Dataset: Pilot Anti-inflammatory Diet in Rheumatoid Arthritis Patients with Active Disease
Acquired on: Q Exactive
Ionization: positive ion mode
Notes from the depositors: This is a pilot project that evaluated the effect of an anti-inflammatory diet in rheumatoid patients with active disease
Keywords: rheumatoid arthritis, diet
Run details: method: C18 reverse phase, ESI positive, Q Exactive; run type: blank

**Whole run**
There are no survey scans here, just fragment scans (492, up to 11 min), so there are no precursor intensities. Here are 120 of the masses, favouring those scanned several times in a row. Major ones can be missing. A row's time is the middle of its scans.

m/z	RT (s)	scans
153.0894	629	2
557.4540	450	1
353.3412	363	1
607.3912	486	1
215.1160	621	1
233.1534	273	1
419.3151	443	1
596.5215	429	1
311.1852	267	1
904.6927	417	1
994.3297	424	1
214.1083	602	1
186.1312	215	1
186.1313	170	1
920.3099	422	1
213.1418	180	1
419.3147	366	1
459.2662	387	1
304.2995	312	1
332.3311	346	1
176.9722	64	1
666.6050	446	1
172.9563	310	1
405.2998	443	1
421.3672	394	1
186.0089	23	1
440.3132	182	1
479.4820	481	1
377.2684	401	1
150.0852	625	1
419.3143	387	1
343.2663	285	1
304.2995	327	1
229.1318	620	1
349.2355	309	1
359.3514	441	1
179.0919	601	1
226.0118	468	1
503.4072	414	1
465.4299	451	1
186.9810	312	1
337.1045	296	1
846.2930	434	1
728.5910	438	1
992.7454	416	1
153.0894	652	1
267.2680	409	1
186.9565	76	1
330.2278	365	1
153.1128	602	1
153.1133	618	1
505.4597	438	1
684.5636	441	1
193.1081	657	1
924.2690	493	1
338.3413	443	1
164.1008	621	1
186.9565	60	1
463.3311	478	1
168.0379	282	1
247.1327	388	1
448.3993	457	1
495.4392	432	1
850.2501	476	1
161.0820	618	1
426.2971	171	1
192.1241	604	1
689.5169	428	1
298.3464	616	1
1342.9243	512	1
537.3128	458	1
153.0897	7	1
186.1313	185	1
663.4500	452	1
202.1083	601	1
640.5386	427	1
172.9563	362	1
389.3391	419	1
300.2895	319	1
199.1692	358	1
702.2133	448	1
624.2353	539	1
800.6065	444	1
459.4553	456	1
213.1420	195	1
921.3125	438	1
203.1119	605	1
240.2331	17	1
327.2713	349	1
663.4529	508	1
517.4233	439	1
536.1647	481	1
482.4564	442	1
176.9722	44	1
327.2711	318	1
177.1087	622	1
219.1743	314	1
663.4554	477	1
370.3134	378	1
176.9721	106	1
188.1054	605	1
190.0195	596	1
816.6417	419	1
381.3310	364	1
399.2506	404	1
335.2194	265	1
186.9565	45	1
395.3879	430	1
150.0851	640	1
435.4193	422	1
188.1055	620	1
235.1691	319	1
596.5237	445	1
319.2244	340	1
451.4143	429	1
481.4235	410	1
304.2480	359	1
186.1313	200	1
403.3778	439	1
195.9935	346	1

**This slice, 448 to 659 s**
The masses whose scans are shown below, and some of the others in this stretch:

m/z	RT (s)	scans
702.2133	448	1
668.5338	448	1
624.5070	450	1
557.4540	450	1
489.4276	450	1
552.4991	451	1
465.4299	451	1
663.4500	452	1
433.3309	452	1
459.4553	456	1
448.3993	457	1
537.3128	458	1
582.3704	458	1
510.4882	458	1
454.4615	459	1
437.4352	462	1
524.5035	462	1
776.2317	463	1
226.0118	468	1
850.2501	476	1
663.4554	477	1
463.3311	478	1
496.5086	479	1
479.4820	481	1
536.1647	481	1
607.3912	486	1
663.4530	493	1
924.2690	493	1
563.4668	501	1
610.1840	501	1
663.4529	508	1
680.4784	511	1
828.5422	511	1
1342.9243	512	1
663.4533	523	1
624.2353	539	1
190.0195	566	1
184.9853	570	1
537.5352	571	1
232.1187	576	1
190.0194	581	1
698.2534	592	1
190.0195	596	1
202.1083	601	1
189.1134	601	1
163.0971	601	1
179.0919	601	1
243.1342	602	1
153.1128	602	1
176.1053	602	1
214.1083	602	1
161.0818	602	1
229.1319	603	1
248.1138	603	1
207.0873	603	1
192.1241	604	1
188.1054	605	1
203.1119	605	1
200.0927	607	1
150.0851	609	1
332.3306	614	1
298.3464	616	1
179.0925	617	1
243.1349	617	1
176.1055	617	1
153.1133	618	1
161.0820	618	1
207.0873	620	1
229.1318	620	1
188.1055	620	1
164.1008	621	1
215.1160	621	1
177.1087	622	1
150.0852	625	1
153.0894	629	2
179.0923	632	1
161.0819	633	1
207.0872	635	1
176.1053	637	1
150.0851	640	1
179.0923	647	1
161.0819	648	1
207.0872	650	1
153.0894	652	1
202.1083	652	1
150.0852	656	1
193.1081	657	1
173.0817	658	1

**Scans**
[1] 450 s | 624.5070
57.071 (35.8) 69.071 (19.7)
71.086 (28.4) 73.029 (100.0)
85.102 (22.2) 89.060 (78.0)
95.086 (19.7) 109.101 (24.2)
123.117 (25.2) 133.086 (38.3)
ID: Fragments with one fitting formula: 133.086 C6H13O3+, 123.117 C9H15+, 109.101 C8H13+, 95.086 C7H11+, 89.060 C4H9O2+, 85.102 C6H13+, 73.029 C3H5O2+, 71.086 C5H11+, 69.071 C5H9+.

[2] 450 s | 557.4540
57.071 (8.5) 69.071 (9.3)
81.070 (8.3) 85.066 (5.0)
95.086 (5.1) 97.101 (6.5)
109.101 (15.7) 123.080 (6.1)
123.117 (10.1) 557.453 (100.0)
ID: Tentative formulas, best first: C36H61O4+, score 0.31. Fragments with one fitting formula: 123.117 C9H15+, 109.101 C8H13+, 97.101 C7H13+, 95.086 C7H11+, 85.066 C5H9O+, 81.070 C6H9+, 69.071 C5H9+.

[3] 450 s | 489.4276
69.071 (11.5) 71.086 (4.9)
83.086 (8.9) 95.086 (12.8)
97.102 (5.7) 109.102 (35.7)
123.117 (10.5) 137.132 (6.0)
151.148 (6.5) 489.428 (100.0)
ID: Best ion formula, uncertain: C30H58NaO3+. This ion alone may not settle the call. Estimated probability 0.69.
Peak assignments:
- m/z 69.071 C5H9+
- m/z 71.086 C5H11+
- m/z 83.086 C6H11+
- m/z 95.086 C7H11+
- m/z 97.102 C7H13+
- m/z 109.102 C8H13+
- m/z 123.117 C9H15+
- m/z 137.132 C10H17+
- m/z 151.148 C11H19+
- m/z 489.428 C30H58NaO3+ (precursor)

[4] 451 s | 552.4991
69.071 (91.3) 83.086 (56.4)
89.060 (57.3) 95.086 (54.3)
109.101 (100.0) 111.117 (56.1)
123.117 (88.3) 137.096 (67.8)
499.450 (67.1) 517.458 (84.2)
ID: Best ion formula, uncertain: C34H66NO4+. Estimated probability 0.65.
Peak assignments:
- m/z 69.071 C5H9+
- m/z 83.086 C6H11+
- m/z 95.086 C7H11+
- m/z 109.101 C8H13+
- m/z 111.117 C8H15+
- m/z 123.117 C9H15+
- m/z 137.096 C9H13O+
- m/z 499.450 C34H59O2+ loss of 2 H2O + NH3

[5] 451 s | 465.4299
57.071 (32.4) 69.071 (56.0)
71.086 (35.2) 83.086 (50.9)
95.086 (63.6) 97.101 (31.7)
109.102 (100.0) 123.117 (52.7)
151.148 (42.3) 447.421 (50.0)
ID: Ion formula C30H57O3+; adduct and structure open. Estimated probability 0.97.
Peak assignments:
- m/z 57.071 C4H9+
- m/z 69.071 C5H9+
- m/z 71.086 C5H11+
- m/z 83.086 C6H11+
- m/z 95.086 C7H11+
- m/z 97.101 C7H13+
- m/z 109.102 C8H13+
- m/z 123.117 C9H15+
- m/z 151.148 C11H19+
- m/z 447.421 C30H55O2+ loss of H2O

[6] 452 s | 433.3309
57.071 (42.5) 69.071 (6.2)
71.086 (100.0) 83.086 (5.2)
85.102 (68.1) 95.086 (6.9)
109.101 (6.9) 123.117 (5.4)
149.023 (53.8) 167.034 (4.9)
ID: Ion C27H45O4+, likely [M+H]+ of C27H44O4; structure open. Estimated probability 0.90. Likely class: Benzene and substituted derivatives.
Chance of each structure for C27H44O4 [M+H]+:
- CC(C)CCCCCCCOC(=O)c1ccccc1C(=O)OCCCCCCC(C)C, p=14%
- 2-O-decyl 1-O-nonyl benzene-1,2-dicarboxylate, CCCCCCCCCCOC(=O)c1ccccc1C(=O)OCCCCCCCCC, p=9%
- something else, p=77%
Peak assignments:
- m/z 57.071 C4H9+
- m/z 69.071 C5H9+
- m/z 71.086 C5H11+
- m/z 83.086 C6H11+
- m/z 85.102 C6H13+
- m/z 95.086 C7H11+
- m/z 109.101 C8H13+
- m/z 123.117 C9H15+
- m/z 149.023 C8H5O3+
- m/z 167.034 C8H7O4+

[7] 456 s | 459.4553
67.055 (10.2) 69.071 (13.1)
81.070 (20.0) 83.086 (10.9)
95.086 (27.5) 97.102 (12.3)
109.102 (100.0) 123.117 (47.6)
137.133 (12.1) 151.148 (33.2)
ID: Best ion formula, uncertain: C32H59O+. Estimated probability 0.74.
Peak assignments:
- m/z 67.055 C5H7+
- m/z 69.071 C5H9+
- m/z 81.070 C6H9+
- m/z 83.086 C6H11+
- m/z 95.086 C7H11+
- m/z 97.102 C7H13+
- m/z 109.102 C8H13+
- m/z 123.117 C9H15+
- m/z 137.133 C10H17+
- m/z 151.148 C11H19+

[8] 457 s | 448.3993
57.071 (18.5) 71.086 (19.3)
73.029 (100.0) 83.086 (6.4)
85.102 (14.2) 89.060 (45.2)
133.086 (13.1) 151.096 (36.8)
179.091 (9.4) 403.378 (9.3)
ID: Ion C25H54NO5+, likely [M+NH4]+ of C25H50O5; structure open. Estimated probability 0.80.
Chance of each structure for C25H50O5 [M+NH4]+:
- CCCCCCCCCCCCCCCCCCOCCOCCOCCOC=O (in silico), p=17%
- something else, p=83%
Peak assignments:
- m/z 57.071 C4H9+
- m/z 71.086 C5H11+
- m/z 73.029 C3H5O2+
- m/z 83.086 C6H11+
- m/z 85.102 C6H13+
- m/z 151.096 C6H15O4+
- m/z 179.091 C7H15O5+
- m/z 403.378 C24H51O4+ loss of CH3NO

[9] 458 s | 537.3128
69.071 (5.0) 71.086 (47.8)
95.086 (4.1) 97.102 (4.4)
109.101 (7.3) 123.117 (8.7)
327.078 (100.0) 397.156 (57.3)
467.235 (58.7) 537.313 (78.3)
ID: Ion C33H46O4P+, likely [M+H]+ of C33H45O4P; structure open. Estimated probability 0.75.
Chance of each structure for C33H45O4P [M+H]+:
- tris[4-(2-methylbutan-2-yl)phenyl] phosphate, CCC(C)(C)c1ccc(OP(=O)(Oc2ccc(C(C)(C)CC)cc2)Oc2ccc(C(C)(C)CC)cc2)cc1, p=49%
- tris[2-(2-methylbutan-2-yl)phenyl] phosphate, CCC(C)(C)c1ccccc1OP(=O)(Oc1ccccc1C(C)(C)CC)Oc1ccccc1C(C)(C)CC, p=5%
- something else, p=46%
Peak assignments:
- m/z 69.071 C5H9+
- m/z 71.086 C5H11+
- m/z 95.086 C7H11+
- m/z 97.102 C7H13+
- m/z 109.101 C8H13+
- m/z 123.117 C9H15+
- m/z 327.078 C18H16O4P+
- m/z 397.156 C23H26O4P+ loss of C10H20
- m/z 467.235 C28H36O4P+ loss of C5H10
- m/z 537.313 C33H46O4P+ (precursor)

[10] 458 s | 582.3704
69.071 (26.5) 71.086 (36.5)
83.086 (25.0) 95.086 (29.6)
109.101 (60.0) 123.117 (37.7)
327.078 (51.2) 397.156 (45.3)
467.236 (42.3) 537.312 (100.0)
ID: Tentative formulas, best first: C35H53NO4P+, score 0.12. Fragments with one fitting formula: 123.117 C9H15+, 109.101 C8H13+, 95.086 C7H11+, 83.086 C6H11+, 71.086 C5H11+, 69.071 C5H9+.

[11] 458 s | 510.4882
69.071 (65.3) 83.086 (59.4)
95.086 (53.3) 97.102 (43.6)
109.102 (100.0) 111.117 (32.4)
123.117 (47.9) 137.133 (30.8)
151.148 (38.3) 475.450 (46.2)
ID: Ion formula C32H64NO3+; adduct and structure open. Estimated probability 0.92.
Peak assignments:
- m/z 69.071 C5H9+
- m/z 83.086 C6H11+
- m/z 95.086 C7H11+
- m/z 97.102 C7H13+
- m/z 109.102 C8H13+
- m/z 111.117 C8H15+
- m/z 123.117 C9H15+
- m/z 137.133 C10H17+
- m/z 151.148 C11H19+
- m/z 475.450 C32H59O2+ loss of H2O + NH3

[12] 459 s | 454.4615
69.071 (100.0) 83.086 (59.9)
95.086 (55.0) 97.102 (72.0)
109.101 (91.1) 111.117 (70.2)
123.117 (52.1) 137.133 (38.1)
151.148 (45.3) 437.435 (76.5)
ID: Ion C29H60NO2+, likely [M+NH4]+ of C29H56O2; structure open. Estimated probability 0.97.
Peak assignments:
- m/z 69.071 C5H9+
- m/z 83.086 C6H11+
- m/z 95.086 C7H11+
- m/z 97.102 C7H13+
- m/z 109.101 C8H13+
- m/z 111.117 C8H15+
- m/z 123.117 C9H15+
- m/z 137.133 C10H17+
- m/z 151.148 C11H19+
- m/z 437.435 C29H57O2+ loss of NH3

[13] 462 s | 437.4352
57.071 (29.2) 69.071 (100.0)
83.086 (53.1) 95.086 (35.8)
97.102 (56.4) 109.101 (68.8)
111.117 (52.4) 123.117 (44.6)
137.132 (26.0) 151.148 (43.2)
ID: Elutes with scan 12, and together they fit one molecule, C29H56O2, as [M+NH4]+ there and [M+H]+ here. So this ion is probably C29H57O2+.
Peak assignments:
- m/z 57.071 C4H9+
- m/z 69.071 C5H9+
- m/z 83.086 C6H11+
- m/z 95.086 C7H11+
- m/z 97.102 C7H13+
- m/z 109.101 C8H13+
- m/z 111.117 C8H15+
- m/z 123.117 C9H15+
- m/z 137.132 C10H17+
- m/z 151.148 C11H19+

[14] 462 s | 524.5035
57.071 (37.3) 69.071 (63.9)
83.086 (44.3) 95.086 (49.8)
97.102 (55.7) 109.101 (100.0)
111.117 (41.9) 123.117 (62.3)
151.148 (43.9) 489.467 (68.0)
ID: Ion formula C33H66NO3+; adduct and structure open. Estimated probability 0.92.
Peak assignments:
- m/z 57.071 C4H9+
- m/z 69.071 C5H9+
- m/z 83.086 C6H11+
- m/z 95.086 C7H11+
- m/z 97.102 C7H13+
- m/z 109.101 C8H13+
- m/z 111.117 C8H15+
- m/z 123.117 C9H15+
- m/z 151.148 C11H19+
- m/z 489.467 C33H61O2+ loss of H2O + NH3

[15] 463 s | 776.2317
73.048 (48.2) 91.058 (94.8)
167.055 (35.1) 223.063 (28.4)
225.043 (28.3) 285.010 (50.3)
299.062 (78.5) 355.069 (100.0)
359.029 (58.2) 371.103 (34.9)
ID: Likely siloxane background ion. Estimated probability 0.95.

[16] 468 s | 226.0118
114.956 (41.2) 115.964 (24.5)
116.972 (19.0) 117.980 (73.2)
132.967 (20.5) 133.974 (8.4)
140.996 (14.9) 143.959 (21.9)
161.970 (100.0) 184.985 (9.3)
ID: Likely inorganic or metal-containing ion. Estimated probability 0.80.

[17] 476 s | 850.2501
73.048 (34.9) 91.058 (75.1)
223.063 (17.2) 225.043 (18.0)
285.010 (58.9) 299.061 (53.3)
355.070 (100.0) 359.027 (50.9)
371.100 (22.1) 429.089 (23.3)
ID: Likely siloxane background ion. Estimated probability 0.95.

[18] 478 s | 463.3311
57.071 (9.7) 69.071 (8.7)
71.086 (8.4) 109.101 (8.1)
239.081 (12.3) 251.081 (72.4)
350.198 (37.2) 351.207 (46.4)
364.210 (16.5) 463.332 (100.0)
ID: [M+H]+ of C30H42N2O2; a weak lead is 1,4-bis(octylamino)anthracene-9,10-dione, CCCCCCCCNc1ccc(NCCCCCCCC)c2c1C(=O)c1ccccc1C2=O or something close to it. Estimated probability 0.52. Likely class: Anthracenes.
Chance of each structure for C30H42N2O2 [M+H]+:
- 1,4-bis(octylamino)anthracene-9,10-dione, CCCCCCCCNc1ccc(NCCCCCCCC)c2c1C(=O)c1ccccc1C2=O, p=26%
- 1,4-bis(2-ethylhexylamino)anthracene-9,10-dione, CCCCC(CC)CNc1ccc(NCC(CC)CCCC)c2c1C(=O)c1ccccc1C2=O, p=26%
- something else, p=48%
Peak assignments:
- m/z 57.071 C4H9+
- m/z 69.071 C5H9+
- m/z 71.086 C5H11+
- m/z 109.101 C8H13+
- m/z 251.081 C15H11N2O2+
- m/z 350.198 C22H26N2O2+•
- m/z 351.207 C22H27N2O2+ loss of C8H16
- m/z 463.332 C30H43N2O2+ (precursor)

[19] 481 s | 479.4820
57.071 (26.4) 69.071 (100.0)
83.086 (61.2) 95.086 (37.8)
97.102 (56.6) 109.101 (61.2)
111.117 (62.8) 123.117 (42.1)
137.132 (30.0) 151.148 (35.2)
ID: Best ion formula, uncertain: C32H63O2+. Estimated probability 0.78.
Peak assignments:
- m/z 57.071 C4H9+
- m/z 69.071 C5H9+
- m/z 83.086 C6H11+
- m/z 95.086 C7H11+
- m/z 97.102 C7H13+
- m/z 109.101 C8H13+
- m/z 111.117 C8H15+
- m/z 123.117 C9H15+
- m/z 137.132 C10H17+
- m/z 151.148 C11H19+

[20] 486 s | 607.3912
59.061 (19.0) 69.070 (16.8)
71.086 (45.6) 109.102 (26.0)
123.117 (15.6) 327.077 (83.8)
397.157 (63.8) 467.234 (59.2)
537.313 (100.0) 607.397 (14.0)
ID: Ion C38H56O4P+, likely [M+H]+ of C38H55O4P; structure open. Estimated probability 0.81.
Chance of each structure for C38H55O4P [M+H]+:
- CCC(C)(C)c1ccc(OP(=O)(Oc2ccccc2)Oc2ccc(C(C)(C)CC)cc2C(C)(C)CC)c(C(C)(C)CC)c1 (in silico), p=10%
- CCC(C)(C)c1ccc(OP(=O)(Oc2ccc(C(C)(C)CC)cc2)Oc2ccc(C(C)(C)CC)cc2C(C)(C)CC)cc1 (in silico), p=6%
- something else, p=84%
Peak assignments:
- m/z 69.070 C5H9+
- m/z 71.086 C5H11+
- m/z 109.102 C8H13+
- m/z 123.117 C9H15+
- m/z 397.157 C23H26O4P+
- m/z 467.234 C28H36O4P+ loss of C10H20
- m/z 537.313 C33H46O4P+ loss of C5H10
- m/z 607.397 C38H56O4P+ (precursor)

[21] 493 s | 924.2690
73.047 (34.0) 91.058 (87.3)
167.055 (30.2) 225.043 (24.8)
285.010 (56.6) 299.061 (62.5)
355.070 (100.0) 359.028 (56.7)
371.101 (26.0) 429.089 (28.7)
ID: Likely siloxane background ion. Estimated probability 0.95.

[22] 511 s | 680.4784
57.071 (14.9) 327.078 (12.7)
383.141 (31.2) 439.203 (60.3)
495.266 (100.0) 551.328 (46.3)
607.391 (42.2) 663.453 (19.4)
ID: [M+NH4]+ of C42H63O4P, probably Tris(2,4-di-tert-butylphenyl)phosphate, CC(C)(C)c1ccc(OP(=O)(Oc2ccc(C(C)(C)C)cc2C(C)(C)C)Oc2ccc(C(C)(C)C)cc2C(C)(C)C)c(C(C)(C)C)c1. Estimated probability 0.84.
Chance of each structure for C42H63O4P [M+NH4]+:
- Tris(2,4-di-tert-butylphenyl)phosphate, CC(C)(C)c1ccc(OP(=O)(Oc2ccc(C(C)(C)C)cc2C(C)(C)C)Oc2ccc(C(C)(C)C)cc2C(C)(C)C)c(C(C)(C)C)c1, p=84%
- something else, p=16%
Peak assignments:
- m/z 57.071 C4H9+ (*C(C)(C)C)
- m/z 327.078 C18H16O4P+
- m/z 383.141 C22H24O4P+
- m/z 439.203 C26H32O4P+
- m/z 495.266 C30H40O4P+ loss of C12H27N
- m/z 551.328 C34H48O4P+ loss of C8H19N
- m/z 607.391 C38H56O4P+ loss of C4H11N
- m/z 663.453 C42H64O4P+ loss of NH3

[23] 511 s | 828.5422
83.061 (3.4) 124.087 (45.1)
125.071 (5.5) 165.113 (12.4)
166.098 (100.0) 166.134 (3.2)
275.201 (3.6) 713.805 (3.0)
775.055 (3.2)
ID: Fragments with one fitting formula: 166.098 C8H12N3O+, 125.071 C6H9N2O+, 124.087 C6H10N3+.

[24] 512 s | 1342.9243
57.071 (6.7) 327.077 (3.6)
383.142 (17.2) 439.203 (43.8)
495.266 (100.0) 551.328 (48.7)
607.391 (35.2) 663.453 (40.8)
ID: Appears at about the same time as scan 22, and together they fit one molecule, C42H63O4P, as [M+NH4]+ there and [2M+NH4]+ here. [2M+NH4]+ of C42H63O4P, probably Tris(2,4-di-tert-butylphenyl)phosphate, CC(C)(C)c1ccc(OP(=O)(Oc2ccc(C(C)(C)C)cc2C(C)(C)C)Oc2ccc(C(C)(C)C)cc2C(C)(C)C)c(C(C)(C)C)c1. This ion alone may not settle the call. Estimated probability 0.80.
Peak assignments:
- m/z 57.071 C4H9+ (*C(C)(C)C)
- m/z 383.142 C22H24O4P+

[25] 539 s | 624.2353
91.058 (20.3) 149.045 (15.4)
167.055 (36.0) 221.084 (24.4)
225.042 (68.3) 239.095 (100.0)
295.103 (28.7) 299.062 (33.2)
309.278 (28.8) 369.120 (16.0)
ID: Likely siloxane background ion. Estimated probability 0.95.

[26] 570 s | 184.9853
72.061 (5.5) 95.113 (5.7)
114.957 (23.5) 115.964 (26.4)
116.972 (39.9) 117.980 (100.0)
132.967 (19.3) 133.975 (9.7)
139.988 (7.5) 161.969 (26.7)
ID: Likely inorganic or metal-containing ion. Estimated probability 0.80.

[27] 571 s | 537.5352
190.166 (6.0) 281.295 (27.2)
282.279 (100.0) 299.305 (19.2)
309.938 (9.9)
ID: Ion C34H69N2O2+, likely [M+H]+ of C34H68N2O2; structure open. Estimated probability 0.70.
Chance of each structure for C34H68N2O2 [M+H]+:
- N-[2-(hexadecanoylamino)ethyl]hexadecanamide, CCCCCCCCCCCCCCCC(=O)NCCNC(=O)CCCCCCCCCCCCCCC, p=47%
- 2-hexyl-N-[2-(2-hexyldecanoylamino)ethyl]decanamide, CCCCCCCCC(CCCCCC)C(=O)NCCNC(=O)C(CCCCCC)CCCCCCCC, p=17%
- 2-pentyl-N-[2-(2-pentylundecanoylamino)ethyl]undecanamide, CCCCCCCCCC(CCCCC)C(=O)NCCNC(=O)C(CCCCC)CCCCCCCCC, p=5%
- something else, p=31%
Peak assignments:
- m/z 281.295 C18H37N2+
- m/z 282.279 C18H36NO+
- m/z 299.305 C18H39N2O+

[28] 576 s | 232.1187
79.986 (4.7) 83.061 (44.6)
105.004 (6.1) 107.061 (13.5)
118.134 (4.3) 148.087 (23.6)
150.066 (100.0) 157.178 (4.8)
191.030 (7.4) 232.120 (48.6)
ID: Best ion formula, uncertain: C11H14N5O+. This spectrum alone may not be enough to confirm it. Estimated probability 0.70.
Peak assignments:
- m/z 83.061 C4H7N2+ loss of C7H7N3O
- m/z 107.061 C6H7N2+ loss of C5H7N3O
- m/z 148.087 C8H10N3+ loss of C3H4N2O
- m/z 150.066 C7H8N3O+ loss of C4H6N2
- m/z 232.120 C11H14N5O+ (precursor)

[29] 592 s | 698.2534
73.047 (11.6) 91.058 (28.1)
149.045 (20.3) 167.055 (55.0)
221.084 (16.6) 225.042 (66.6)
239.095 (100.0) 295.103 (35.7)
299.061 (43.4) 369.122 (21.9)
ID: Likely siloxane background ion. Estimated probability 0.95.

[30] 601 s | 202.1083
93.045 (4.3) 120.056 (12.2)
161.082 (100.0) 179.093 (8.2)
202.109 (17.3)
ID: Ion formula C10H12N5+; adduct and structure open. Estimated probability 1.00.
Peak assignments:
- m/z 93.045 C5H5N2+ loss of C5H7N3
- m/z 120.056 C6H6N3+ loss of C4H6N2
- m/z 161.082 C8H9N4+ loss of C2H3N
- m/z 202.109 C10H12N5+ (precursor)

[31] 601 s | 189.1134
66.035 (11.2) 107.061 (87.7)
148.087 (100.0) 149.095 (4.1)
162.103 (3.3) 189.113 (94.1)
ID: Ion formula C10H13N4+; adduct and structure open. Estimated probability 0.99.
Peak assignments:
- m/z 66.035 C4H4N+ loss of C6H9N3
- m/z 107.061 C6H7N2+ loss of C4H6N2
- m/z 148.087 C8H10N3+ loss of C2H3N
- m/z 189.113 C10H13N4+ (precursor)

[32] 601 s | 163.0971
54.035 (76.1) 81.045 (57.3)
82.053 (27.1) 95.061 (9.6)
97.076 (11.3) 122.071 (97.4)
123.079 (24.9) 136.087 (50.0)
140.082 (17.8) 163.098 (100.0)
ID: Ion formula C8H11N4+; adduct and structure open. Estimated probability 1.00.
Peak assignments:
- m/z 54.035 C3H4N+ loss of C5H7N3
- m/z 81.045 C4H5N2+ loss of C4H6N2
- m/z 95.061 C5H7N2+ loss of C3H4N2
- m/z 97.076 C5H9N2+ loss of C3H2N2
- m/z 122.071 C6H8N3+ loss of C2H3N
- m/z 123.079 C6H9N3+•
- m/z 136.087 C7H10N3+ loss of HCN
- m/z 163.098 C8H11N4+ (precursor)

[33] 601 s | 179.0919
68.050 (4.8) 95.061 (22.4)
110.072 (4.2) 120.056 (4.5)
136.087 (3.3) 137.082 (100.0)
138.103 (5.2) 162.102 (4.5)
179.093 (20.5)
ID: Ion C8H11N4O+, likely [M+H]+ of C8H10N4O; structure open. Estimated probability 0.90.
Peak assignments:
- m/z 68.050 C4H6N+ loss of C4H5N3O
- m/z 95.061 C5H7N2+ loss of C3H4N2O
- m/z 110.072 C5H8N3+ loss of C3H3NO
- m/z 120.056 C6H6N3+ loss of C2H5NO
- m/z 137.082 C6H9N4+ loss of C2H2O
- m/z 179.093 C8H11N4O+ (precursor)

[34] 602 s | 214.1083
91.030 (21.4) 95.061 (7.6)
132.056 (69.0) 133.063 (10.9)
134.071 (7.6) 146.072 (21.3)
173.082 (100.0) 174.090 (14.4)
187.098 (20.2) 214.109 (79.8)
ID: Ion formula C11H12N5+; adduct and structure open. Estimated probability 1.00.
Peak assignments:
- m/z 91.030 C5H3N2+ loss of C6H9N3
- m/z 95.061 C5H7N2+ loss of C6H5N3
- m/z 132.056 C7H6N3+ loss of C4H6N2
- m/z 133.063 C7H7N3+•
- m/z 134.071 C7H8N3+ loss of C4H4N2
- m/z 146.072 C8H8N3+ loss of C3H4N2
- m/z 173.082 C9H9N4+ loss of C2H3N
- m/z 174.090 C9H10N4+•
- m/z 187.098 C10H11N4+ loss of HCN
- m/z 214.109 C11H12N5+ (precursor)

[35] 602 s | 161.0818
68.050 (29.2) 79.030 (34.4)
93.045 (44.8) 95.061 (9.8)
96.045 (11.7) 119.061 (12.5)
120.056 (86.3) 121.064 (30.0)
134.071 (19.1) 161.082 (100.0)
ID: Ion formula C8H9N4+; adduct and structure open. Estimated probability 1.00.
Peak assignments:
- m/z 68.050 C4H6N+ loss of C4H3N3
- m/z 79.030 C4H3N2+ loss of C4H6N2
- m/z 93.045 C5H5N2+ loss of C3H4N2
- m/z 95.061 C5H7N2+ loss of C3H2N2
- m/z 119.061 C7H7N2+ loss of CH2N2
- m/z 120.056 C6H6N3+ loss of C2H3N
- m/z 121.064 C6H7N3+•
- m/z 134.071 C7H8N3+ loss of HCN
- m/z 161.082 C8H9N4+ (precursor)

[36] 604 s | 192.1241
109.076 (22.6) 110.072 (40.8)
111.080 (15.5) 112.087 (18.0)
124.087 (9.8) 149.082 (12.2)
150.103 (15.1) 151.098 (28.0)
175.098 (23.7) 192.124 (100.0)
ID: Ion formula C9H14N5+; adduct and structure open. Estimated probability 1.00.
Peak assignments:
- m/z 109.076 C6H9N2+ loss of C3H5N3
- m/z 110.072 C5H8N3+ loss of C4H6N2
- m/z 112.087 C5H10N3+ loss of C4H4N2
- m/z 124.087 C6H10N3+ loss of C3H4N2
- m/z 149.082 C7H9N4+ loss of C2H5N
- m/z 150.103 C8H12N3+ loss of CH2N2
- m/z 151.098 C7H11N4+ loss of C2H3N
- m/z 175.098 C9H11N4+ loss of NH3
- m/z 192.124 C9H14N5+ (precursor)

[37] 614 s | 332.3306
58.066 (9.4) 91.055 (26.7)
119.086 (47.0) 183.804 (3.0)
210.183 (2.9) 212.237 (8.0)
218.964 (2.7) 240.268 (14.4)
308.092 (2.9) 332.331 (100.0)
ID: Best ion formula, uncertain: C23H42N+. Estimated probability 0.79.
Chance of each structure for C23H42N [M]+:
- dodecyl-[(4-ethylphenyl)methyl]-dimethylazanium, CCCCCCCCCCCC[N+](C)(C)Cc1ccc(CC)cc1, p=27%
- Benzyl-dimethyl-tetradecylammonium, CCCCCCCCCCCCCC[N+](C)(C)Cc1ccccc1, p=8%
- dodecyl-dimethyl-(1-phenylpropan-2-yl)azanium, CCCCCCCCCCCC[N+](C)(C)C(C)Cc1ccccc1, p=6%
- something else, p=59%
Peak assignments:
- m/z 58.066 C3H8N+
- m/z 91.055 C7H7+
- m/z 119.086 C9H11+
- m/z 212.237 C14H30N+ loss of C9H12
- m/z 332.331 C23H42N+ (precursor)

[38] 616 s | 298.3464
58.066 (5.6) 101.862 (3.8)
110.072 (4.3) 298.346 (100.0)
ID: Ion formula C20H44N+; adduct and structure open.

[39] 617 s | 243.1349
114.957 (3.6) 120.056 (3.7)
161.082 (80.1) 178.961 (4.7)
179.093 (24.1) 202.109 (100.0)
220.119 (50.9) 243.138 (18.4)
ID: Ion formula C12H15N6+; adduct and structure open. This ion alone may not settle the call. Estimated probability 0.98.
Peak assignments:
- m/z 161.082 C8H9N4+ loss of C4H6N2
- m/z 202.109 C10H12N5+ loss of C2H3N
- m/z 243.138 C12H15N6+ (precursor)

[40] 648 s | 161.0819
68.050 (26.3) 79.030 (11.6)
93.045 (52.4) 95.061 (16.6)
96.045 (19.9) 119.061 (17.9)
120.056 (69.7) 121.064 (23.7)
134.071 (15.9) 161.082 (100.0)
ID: Ion formula C8H9N4+; adduct and structure open. Estimated probability 1.00.
Peak assignments:
- m/z 68.050 C4H6N+ loss of C4H3N3
- m/z 79.030 C4H3N2+ loss of C4H6N2
- m/z 93.045 C5H5N2+ loss of C3H4N2
- m/z 95.061 C5H7N2+ loss of C3H2N2
- m/z 119.061 C7H7N2+ loss of CH2N2
- m/z 120.056 C6H6N3+ loss of C2H3N
- m/z 121.064 C6H7N3+•
- m/z 134.071 C7H8N3+ loss of HCN
- m/z 161.082 C8H9N4+ (precursor)

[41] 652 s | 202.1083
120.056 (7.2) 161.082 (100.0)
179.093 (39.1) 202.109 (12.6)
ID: Ion formula C10H12N5+; adduct and structure open. Estimated probability 1.00.
Peak assignments:
- m/z 120.056 C6H6N3+ loss of C4H6N2
- m/z 161.082 C8H9N4+ loss of C2H3N
- m/z 202.109 C10H12N5+ (precursor)

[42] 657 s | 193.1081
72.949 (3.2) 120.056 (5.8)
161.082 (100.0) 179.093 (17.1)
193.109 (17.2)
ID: Ion C9H13N4O+, likely [M+H]+ of C9H12N4O; structure open. Estimated probability 0.91.
Peak assignments:
- m/z 120.056 C6H6N3+ loss of C3H7NO
- m/z 161.082 C8H9N4+ loss of CH4O
- m/z 179.093 C8H11N4O+ loss of CH2
- m/z 193.109 C9H13N4O+ (precursor)

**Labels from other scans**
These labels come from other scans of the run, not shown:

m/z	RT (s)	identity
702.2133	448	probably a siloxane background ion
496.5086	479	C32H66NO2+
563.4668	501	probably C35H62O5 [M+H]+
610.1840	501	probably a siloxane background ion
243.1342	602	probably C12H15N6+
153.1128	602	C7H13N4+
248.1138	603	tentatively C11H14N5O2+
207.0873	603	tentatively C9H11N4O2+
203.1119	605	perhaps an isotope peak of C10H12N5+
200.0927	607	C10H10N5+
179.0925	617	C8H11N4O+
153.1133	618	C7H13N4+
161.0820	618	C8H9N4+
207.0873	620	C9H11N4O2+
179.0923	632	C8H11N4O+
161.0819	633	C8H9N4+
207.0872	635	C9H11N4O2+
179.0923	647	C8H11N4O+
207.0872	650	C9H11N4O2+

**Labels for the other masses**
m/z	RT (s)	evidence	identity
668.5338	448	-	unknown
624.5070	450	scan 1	unknown
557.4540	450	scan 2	unknown
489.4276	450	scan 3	tentatively C30H58NaO3+
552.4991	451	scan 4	tentatively C34H66NO4+
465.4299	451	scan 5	C30H57O3+
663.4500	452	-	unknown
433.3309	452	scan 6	probably C27H44O4 [M+H]+
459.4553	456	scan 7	tentatively C32H59O+
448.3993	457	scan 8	probably C25H50O5 [M+NH4]+
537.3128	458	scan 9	probably C33H45O4P [M+H]+
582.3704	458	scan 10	unknown
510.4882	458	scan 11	C32H64NO3+
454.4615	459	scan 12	probably C29H56O2 [M+NH4]+
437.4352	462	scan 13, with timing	probably [M+H]+ of the molecule that gives 454.4615 (C29H56O2)
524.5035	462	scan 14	C33H66NO3+
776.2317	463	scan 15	probably a siloxane background ion
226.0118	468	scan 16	probably an inorganic or metal-containing ion
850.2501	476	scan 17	probably a siloxane background ion
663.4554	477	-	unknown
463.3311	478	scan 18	tentatively 1,4-bis(octylamino)anthracene-9,10-dione or an isomer, C30H42N2O2 [M+H]+, usually a lab contaminant
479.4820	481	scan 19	tentatively C32H63O2+
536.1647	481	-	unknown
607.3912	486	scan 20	probably C38H55O4P [M+H]+
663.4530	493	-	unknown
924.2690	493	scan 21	probably a siloxane background ion
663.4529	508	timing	probably [M+H]+ of the molecule that gives 680.4784 (likely Tris(2,4-di-tert-butylphenyl)phosphate), usually a lab contaminant
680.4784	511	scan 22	likely Tris(2,4-di-tert-butylphenyl)phosphate, C42H63O4P [M+NH4]+, usually a lab contaminant
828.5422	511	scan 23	unknown
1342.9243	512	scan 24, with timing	probably [2M+NH4]+ of the molecule that gives 680.4784 (likely Tris(2,4-di-tert-butylphenyl)phosphate), usually a lab contaminant
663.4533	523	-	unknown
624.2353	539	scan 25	probably a siloxane background ion
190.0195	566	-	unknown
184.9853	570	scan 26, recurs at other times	probably an inorganic or metal-containing ion (perhaps background, or a peak's tail)
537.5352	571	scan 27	probably C34H68N2O2 [M+H]+
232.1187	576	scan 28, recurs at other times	tentatively C11H14N5O+ (perhaps background, or a peak's tail)
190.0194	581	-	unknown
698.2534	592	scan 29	probably a siloxane background ion
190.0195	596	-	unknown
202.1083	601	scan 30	C10H12N5+
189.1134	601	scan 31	C10H13N4+
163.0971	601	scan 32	C8H11N4+
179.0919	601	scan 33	probably C8H10N4O [M+H]+
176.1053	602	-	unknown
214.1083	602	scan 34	C11H12N5+
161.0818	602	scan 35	C8H9N4+
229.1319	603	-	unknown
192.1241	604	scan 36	C9H14N5+
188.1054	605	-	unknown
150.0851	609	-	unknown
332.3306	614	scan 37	tentatively C23H42N+
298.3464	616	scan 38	probably C20H44N+
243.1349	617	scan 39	probably C12H15N6+
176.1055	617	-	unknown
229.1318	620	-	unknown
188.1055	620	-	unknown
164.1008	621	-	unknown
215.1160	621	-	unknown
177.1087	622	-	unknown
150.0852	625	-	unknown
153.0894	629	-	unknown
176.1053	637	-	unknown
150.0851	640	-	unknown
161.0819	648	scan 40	C8H9N4+
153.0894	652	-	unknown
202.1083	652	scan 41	C10H12N5+
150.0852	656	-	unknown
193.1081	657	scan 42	probably C9H12N4O [M+H]+
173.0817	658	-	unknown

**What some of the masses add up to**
- At 459 s, 2 masses probably come from one molecule, C29H56O2: 454.4615 [M+NH4]+ and 437.4352 [M+H]+.
- At 511 s, 3 masses probably come from one molecule, likely Tris(2,4-di-tert-butylphenyl)phosphate (C42H63O4P), usually a lab contaminant: 680.4784 [M+NH4]+, 663.4529 [M+H]+ and 1342.9243 [2M+NH4]+.